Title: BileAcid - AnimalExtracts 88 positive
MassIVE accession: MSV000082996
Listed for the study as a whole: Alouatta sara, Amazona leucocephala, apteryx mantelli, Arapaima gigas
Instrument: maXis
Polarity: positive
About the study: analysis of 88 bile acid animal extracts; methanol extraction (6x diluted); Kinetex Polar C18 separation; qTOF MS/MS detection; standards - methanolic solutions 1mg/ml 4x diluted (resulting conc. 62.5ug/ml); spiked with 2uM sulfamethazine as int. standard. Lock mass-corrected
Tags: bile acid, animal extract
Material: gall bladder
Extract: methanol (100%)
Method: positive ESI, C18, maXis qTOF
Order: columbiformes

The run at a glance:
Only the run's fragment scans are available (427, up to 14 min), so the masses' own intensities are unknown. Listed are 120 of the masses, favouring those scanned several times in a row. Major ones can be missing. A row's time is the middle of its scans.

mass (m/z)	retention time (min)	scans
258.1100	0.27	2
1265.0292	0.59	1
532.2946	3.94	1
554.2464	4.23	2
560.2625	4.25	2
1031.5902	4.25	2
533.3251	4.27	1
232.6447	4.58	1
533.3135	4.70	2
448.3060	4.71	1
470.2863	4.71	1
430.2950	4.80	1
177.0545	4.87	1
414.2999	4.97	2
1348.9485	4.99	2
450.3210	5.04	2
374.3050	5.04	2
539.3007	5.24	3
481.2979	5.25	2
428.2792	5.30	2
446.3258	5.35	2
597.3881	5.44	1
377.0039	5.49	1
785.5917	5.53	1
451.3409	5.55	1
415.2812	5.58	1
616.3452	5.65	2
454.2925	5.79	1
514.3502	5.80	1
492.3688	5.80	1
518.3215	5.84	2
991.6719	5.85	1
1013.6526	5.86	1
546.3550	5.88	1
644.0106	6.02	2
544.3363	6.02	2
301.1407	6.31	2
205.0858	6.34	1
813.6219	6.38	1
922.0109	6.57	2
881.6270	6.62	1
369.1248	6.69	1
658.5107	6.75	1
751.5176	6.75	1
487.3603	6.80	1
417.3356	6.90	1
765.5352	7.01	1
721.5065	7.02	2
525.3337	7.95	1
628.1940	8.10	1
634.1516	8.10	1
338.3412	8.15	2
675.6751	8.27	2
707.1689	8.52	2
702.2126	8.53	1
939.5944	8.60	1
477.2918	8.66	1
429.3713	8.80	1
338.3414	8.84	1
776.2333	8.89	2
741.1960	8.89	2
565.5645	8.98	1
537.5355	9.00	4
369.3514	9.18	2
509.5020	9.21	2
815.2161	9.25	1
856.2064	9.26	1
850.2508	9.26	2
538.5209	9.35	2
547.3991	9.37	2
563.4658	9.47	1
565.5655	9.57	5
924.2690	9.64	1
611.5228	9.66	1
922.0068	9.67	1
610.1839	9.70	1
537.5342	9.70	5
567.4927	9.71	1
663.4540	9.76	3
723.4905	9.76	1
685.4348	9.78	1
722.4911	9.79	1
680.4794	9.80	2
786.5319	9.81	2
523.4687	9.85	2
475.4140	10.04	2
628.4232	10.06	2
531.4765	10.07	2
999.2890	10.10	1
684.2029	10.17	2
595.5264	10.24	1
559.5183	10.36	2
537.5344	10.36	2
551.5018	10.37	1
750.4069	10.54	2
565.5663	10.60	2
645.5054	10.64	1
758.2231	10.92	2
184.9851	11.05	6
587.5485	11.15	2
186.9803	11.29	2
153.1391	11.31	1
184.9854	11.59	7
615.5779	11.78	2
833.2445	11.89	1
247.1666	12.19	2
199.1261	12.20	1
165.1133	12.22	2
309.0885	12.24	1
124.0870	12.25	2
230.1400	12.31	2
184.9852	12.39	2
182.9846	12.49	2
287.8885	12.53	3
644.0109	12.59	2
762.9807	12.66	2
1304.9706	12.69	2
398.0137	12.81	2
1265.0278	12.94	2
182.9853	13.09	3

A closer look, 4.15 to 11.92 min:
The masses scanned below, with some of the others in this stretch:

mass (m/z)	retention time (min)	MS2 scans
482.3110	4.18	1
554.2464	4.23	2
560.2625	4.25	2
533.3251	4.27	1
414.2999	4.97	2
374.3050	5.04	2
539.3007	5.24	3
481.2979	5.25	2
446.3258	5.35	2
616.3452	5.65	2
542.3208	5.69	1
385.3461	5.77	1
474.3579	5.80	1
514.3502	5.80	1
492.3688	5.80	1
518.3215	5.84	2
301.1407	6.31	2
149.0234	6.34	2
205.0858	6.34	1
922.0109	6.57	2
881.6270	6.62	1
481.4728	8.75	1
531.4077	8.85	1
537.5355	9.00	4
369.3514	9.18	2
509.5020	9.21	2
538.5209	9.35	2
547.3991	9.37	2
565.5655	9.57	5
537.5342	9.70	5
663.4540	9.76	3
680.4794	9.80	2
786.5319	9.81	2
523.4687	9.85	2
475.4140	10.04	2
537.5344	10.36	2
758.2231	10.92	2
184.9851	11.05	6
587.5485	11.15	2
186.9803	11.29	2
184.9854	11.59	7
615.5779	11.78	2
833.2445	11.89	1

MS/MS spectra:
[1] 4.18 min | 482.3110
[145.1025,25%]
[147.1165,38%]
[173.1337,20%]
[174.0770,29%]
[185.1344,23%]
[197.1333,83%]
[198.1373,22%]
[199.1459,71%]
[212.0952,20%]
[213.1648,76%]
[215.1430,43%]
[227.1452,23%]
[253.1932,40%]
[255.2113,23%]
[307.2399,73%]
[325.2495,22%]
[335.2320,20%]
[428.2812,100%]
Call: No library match. No formula scored well. Fragments with one fitting formula: 174.0770 C8H8N5+, 147.1165 C11H15+.

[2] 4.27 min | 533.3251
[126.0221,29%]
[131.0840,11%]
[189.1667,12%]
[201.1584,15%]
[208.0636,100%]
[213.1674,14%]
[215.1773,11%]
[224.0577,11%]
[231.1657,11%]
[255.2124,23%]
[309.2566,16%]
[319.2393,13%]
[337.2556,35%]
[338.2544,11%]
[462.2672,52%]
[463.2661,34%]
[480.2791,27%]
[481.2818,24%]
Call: C26H49N2O7S+; most likely C26H45NO7S as [M+NH4]+. No structure assigned. Estimated probability 0.92. Likely class: Steroids and steroid derivatives.
Chance of each structure for C26H45NO7S [M+NH4]+:
CC(CCC(=O)NCCS(=O)(=O)O)C1C(O)CC2C3C(O)CC4CC(O)CCC4(C)C3CCC21C (26%)
CC(CCC(=O)NCCS(=O)(=O)O)C1CCC2C3(O)CCC4CC(O)CCC4(C)C3CC(O)C12C (9%)
CC(CCC(=O)NCCS(=O)(=O)O)C1CCC2C3C(O)CC4CC(O)CCC4(C)C3(O)CCC12C (3%)
something else (62%)
Fragment ions:
m/z 126.0221 C2H8NO3S+
m/z 189.1667 C11H25S+
m/z 208.0636 C7H14NO4S+
m/z 213.1674 C13H25S+
m/z 309.2566 C23H33+
m/z 337.2556 C21H37OS+
m/z 338.2544 C16H36NO6+
m/z 462.2672 C26H40NO4S+
m/z 480.2791 C26H42NO5S+ (loss of 2 H2O + NH3)

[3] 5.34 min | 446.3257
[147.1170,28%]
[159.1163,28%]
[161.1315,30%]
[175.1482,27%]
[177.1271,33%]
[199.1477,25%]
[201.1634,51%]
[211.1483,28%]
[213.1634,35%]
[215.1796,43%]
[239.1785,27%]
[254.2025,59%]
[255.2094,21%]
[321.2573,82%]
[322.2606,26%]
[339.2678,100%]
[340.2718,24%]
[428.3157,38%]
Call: [M+H-H2O]+ of C27H45NO5; probably Alanine conjugated chenodeoxycholic acid, CC(NC(=O)CCC(C)C1CCC2C3C(O)CC4CC(O)CCC4(C)C3CCC12C)C(=O)O or a near isomer. Estimated probability 0.82. Likely class: Steroids and steroid derivatives.
Fragment ions:
m/z 147.1170 C11H15+
m/z 159.1163 C12H15+
m/z 161.1315 C12H17+
m/z 175.1482 C13H19+
m/z 177.1271 C12H17O+
m/z 199.1477 C15H19+
m/z 201.1634 C15H21+
m/z 211.1483 C16H19+
m/z 213.1634 C16H21+
m/z 215.1796 C16H23+
m/z 239.1785 C18H23+
m/z 254.2025 C19H26+•
m/z 255.2094 C19H27+
m/z 321.2573 C24H33+
m/z 339.2678 C24H35O+
m/z 428.3157 C27H42NO3+ (loss of H2O)

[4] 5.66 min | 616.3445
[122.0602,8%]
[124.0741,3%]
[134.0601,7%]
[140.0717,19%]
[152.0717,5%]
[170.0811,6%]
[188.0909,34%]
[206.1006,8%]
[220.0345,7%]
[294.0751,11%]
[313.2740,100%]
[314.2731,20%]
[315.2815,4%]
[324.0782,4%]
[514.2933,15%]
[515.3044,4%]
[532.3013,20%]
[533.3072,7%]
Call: C27H55NO12P+; most likely C27H54NO12P as [M+H]+. No structure assigned. Estimated probability 0.89.
Chance of each structure for C27H54NO12P [M+H]+:
CCCCCCCCCCCCCCCC(=O)OCC(O)COP(=O)(O)OCCNCC1(O)OCC(O)C(O)C1O (41%)
CCCCCCCCCCCCCCCC(=O)OC(CO)COP(=O)(O)OCCNCC1(O)OCC(O)C(O)C1O (13%)
something else (46%)
Fragment ions:
m/z 122.0602 C7H8NO+
m/z 134.0601 C8H8NO+
m/z 170.0811 C8H12NO3+
m/z 188.0909 C8H14NO4+
m/z 313.2740 C19H37O3+
m/z 514.2933 C26H45NO7P+
m/z 532.3013 C26H47NO8P+

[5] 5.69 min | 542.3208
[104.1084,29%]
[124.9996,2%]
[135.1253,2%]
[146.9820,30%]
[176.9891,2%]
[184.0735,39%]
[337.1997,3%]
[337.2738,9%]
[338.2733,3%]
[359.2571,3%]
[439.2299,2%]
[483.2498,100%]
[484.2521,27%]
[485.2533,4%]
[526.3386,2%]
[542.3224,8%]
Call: Ion formula C26H50NNaO7P+; adduct and structure open.

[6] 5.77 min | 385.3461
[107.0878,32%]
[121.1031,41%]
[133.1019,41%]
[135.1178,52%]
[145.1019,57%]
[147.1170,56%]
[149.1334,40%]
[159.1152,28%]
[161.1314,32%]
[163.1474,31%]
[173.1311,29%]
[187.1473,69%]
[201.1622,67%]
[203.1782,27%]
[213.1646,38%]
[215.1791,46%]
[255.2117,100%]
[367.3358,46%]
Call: Ion formula C27H45O+; adduct and structure open.

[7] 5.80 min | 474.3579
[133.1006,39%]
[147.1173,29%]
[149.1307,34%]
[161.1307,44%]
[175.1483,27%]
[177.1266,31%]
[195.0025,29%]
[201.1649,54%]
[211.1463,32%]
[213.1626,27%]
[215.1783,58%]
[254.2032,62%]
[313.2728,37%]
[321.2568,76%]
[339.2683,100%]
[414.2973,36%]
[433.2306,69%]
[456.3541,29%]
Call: Tentative composition C29H48NO4+. Another ion of the same compound would help confirm this.

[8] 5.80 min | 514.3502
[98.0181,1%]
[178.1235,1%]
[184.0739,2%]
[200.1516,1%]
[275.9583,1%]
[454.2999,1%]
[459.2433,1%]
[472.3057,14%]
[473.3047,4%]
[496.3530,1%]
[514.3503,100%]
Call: Tentative composition C29H49NNaO5+. Another ion of the same compound would help confirm this.

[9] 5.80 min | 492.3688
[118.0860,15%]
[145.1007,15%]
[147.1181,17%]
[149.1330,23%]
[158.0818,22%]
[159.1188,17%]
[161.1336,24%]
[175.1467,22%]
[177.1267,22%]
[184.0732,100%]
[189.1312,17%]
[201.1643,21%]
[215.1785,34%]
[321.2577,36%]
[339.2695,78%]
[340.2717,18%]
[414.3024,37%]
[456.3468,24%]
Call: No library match. No formula scored well. Neutral losses: 2 H2O to 456.3468. Fragments with one fitting formula: 145.1007 C11H13+, 118.0860 C5H12NO2+.

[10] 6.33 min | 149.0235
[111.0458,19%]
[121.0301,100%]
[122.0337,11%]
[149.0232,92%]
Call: Tentative composition C8H5O3+. This scan alone may not settle the call.

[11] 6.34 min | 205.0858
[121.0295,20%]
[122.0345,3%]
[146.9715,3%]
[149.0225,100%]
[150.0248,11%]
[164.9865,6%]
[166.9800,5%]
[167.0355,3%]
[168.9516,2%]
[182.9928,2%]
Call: Tentative composition C12H13O3+. The call may need more than this one scan. Estimated probability 0.84.
Chance of each structure for C12H14O4 [M+H-H2O]+:
Monobutyl phthalate, CCCCOC(=O)c1ccccc1C(=O)O (30%)
something else (70%)
Fragment ions:
m/z 149.0225 C8H5O3+ (loss of C4H8)

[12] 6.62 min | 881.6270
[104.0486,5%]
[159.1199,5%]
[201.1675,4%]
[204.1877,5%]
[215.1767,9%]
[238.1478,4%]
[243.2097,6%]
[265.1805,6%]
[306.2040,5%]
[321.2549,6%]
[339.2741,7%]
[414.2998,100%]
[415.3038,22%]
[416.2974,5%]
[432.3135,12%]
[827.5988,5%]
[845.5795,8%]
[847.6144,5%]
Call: Tentatively CC(CCC(=O)NCC(=O)OC1CCC2(C)C(C1)CC(O)C1C2CCC2(C)C(C(C)CCC(=O)NCC(=O)O)CCC12)C1CCC2C3C(O)CC4CC(O)CCC4(C)C3CCC12C (C52H84N2O9, [M+H]+). Estimated probability 0.57.
Chance of each structure for C52H84N2O9 [M+H]+:
CC(CCC(=O)NCC(=O)OC1CCC2(C)C(C1)CC(O)C1C2CCC2(C)C(C(C)CCC(=O)NCC(=O)O)CCC12)C1CCC2C3C(O)CC4CC(O)CCC4(C)C3CCC12C (57%)
CC(CCC(=O)NCC(=O)O)C1CCC2C3C(O)CC4CC(OC(=O)CNC(=O)CCC(C)C5CCC6C7CCC8CC(O)CCC8(C)C7CC(O)C56C)CCC4(C)C3CCC12C (10%)
CC(CCC(=O)NCC(=O)OC1CCC2(C)C(CCC3C2CC(O)C2(C)C(C(C)CCC(=O)NCC(=O)O)CCC32)C1)C1CCC2C3CCC4CC(O)CCC4(C)C3CC(O)C12C (3%)
something else (30%)
Fragment ions:
m/z 104.0486 C7H6N+
m/z 243.2097 C18H27+
m/z 265.1805 C16H25O3+
m/z 414.2998 C26H40NO3+
m/z 432.3135 C29H40N2O+•
m/z 827.5988 C50H83O9+ (loss of C2H2N2)

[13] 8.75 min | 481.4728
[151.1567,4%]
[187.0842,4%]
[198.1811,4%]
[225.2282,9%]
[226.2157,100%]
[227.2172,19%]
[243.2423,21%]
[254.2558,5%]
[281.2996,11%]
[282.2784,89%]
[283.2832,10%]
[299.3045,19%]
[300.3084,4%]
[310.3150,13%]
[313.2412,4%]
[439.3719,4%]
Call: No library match. Tentative formulas, best first: C30H61N2O2+, score 0.65. Top candidate: [M+H]+ of C30H60N2O2. Under C30H61N2O2+: fragments: 299.3045 C18H39N2O+, 282.2784 C18H36NO+, 243.2423 C14H31N2O+, 226.2157 C14H28NO+.

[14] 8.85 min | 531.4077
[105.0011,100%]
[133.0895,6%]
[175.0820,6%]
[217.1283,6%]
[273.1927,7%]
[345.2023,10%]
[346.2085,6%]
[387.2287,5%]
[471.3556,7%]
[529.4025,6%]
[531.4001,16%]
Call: C30H59O5S+; most likely C30H58O5S as [M+H]+. No structure assigned. Estimated probability 0.81. Likely class: Carboxylic acids and derivatives.
Chance of each structure for C30H58O5S [M+H]+:
Didodecyl 3,3'-sulphinylbispropionate, CCCCCCCCCCCCOC(=O)CC[S+]([O-])CCC(=O)OCCCCCCCCCCCC (22%)
CCCCCCCCCCCCOC(=O)CCSCCC(=O)OCCCCCCC(O)CCCCC (8%)
something else (70%)
Fragment ions:
m/z 105.0011 C3H5O2S+

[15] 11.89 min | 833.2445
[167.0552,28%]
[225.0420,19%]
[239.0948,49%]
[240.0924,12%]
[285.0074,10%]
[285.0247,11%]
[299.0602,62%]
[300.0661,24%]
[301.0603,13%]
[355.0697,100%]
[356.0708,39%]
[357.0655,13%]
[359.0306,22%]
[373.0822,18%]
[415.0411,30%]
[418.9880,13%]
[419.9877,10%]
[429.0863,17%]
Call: Reads as siloxane background ion. Estimated probability 0.95.

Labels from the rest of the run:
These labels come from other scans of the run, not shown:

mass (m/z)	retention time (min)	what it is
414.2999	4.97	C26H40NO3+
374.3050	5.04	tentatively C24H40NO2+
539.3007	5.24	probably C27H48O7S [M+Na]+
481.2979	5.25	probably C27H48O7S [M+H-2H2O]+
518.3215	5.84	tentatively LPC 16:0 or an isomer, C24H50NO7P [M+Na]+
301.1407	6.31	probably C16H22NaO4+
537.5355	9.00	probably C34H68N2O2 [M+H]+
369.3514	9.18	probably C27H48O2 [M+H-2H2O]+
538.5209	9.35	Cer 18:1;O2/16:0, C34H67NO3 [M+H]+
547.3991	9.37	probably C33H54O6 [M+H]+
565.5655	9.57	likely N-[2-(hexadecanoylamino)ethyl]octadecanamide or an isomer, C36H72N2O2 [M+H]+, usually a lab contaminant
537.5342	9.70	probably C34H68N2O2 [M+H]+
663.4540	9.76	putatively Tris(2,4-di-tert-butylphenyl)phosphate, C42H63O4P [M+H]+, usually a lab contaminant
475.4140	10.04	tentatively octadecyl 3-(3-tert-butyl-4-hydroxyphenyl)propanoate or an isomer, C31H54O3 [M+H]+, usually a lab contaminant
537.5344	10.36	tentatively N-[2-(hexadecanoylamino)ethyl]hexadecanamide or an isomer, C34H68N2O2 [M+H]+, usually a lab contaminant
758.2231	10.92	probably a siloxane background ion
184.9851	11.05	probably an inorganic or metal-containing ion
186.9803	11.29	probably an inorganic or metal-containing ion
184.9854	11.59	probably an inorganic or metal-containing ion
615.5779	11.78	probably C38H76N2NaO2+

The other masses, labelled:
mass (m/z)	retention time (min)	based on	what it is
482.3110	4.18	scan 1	not assigned
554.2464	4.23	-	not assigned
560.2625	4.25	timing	probably [M+2Na-H]+ of the molecule that gives 533.3251 (C26H45NO7S)
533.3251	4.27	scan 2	probably C26H45NO7S [M+NH4]+
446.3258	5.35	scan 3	likely Alanine conjugated chenodeoxycholic acid or an isomer, C27H45NO5 [M+H-H2O]+
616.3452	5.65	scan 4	probably C27H54NO12P [M+H]+
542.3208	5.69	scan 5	probably C26H50NNaO7P+
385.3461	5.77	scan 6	probably C27H45O+
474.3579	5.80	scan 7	tentatively C29H48NO4+
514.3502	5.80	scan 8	tentatively C29H49NNaO5+
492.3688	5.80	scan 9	not assigned
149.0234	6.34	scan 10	tentatively C8H5O3+
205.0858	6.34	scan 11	tentatively C12H13O3+
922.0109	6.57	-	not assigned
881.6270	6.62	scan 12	tentatively CC(CCC(=O)NCC(=O)OC1CCC2(C)C(C1)CC(O)C1C2CCC2(C)C(C(C)CCC(=O)NCC(=O)O)CCC12)C1CCC2C3C(O)CC4CC(O)CCC4(C)C3CCC12C, C52H84N2O9 [M+H]+
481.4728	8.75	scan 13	not assigned
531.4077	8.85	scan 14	probably C30H58O5S [M+H]+
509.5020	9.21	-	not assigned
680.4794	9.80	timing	probably [M+NH4]+ of the molecule that gives 663.4540 (putatively Tris(2,4-di-tert-butylphenyl)phosphate), usually a lab contaminant
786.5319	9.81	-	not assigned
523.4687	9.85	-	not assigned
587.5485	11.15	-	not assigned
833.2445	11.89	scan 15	probably a siloxane background ion

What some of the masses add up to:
- At 4.27 min, 2 masses probably come from one molecule, C26H45NO7S: 533.3251 [M+NH4]+ and 560.2625 [M+2Na-H]+.
- At 9.76 min, 2 masses probably come from one molecule, putatively Tris(2,4-di-tert-butylphenyl)phosphate (C42H63O4P), usually a lab contaminant: 663.4540 [M+H]+ and 680.4794 [M+NH4]+.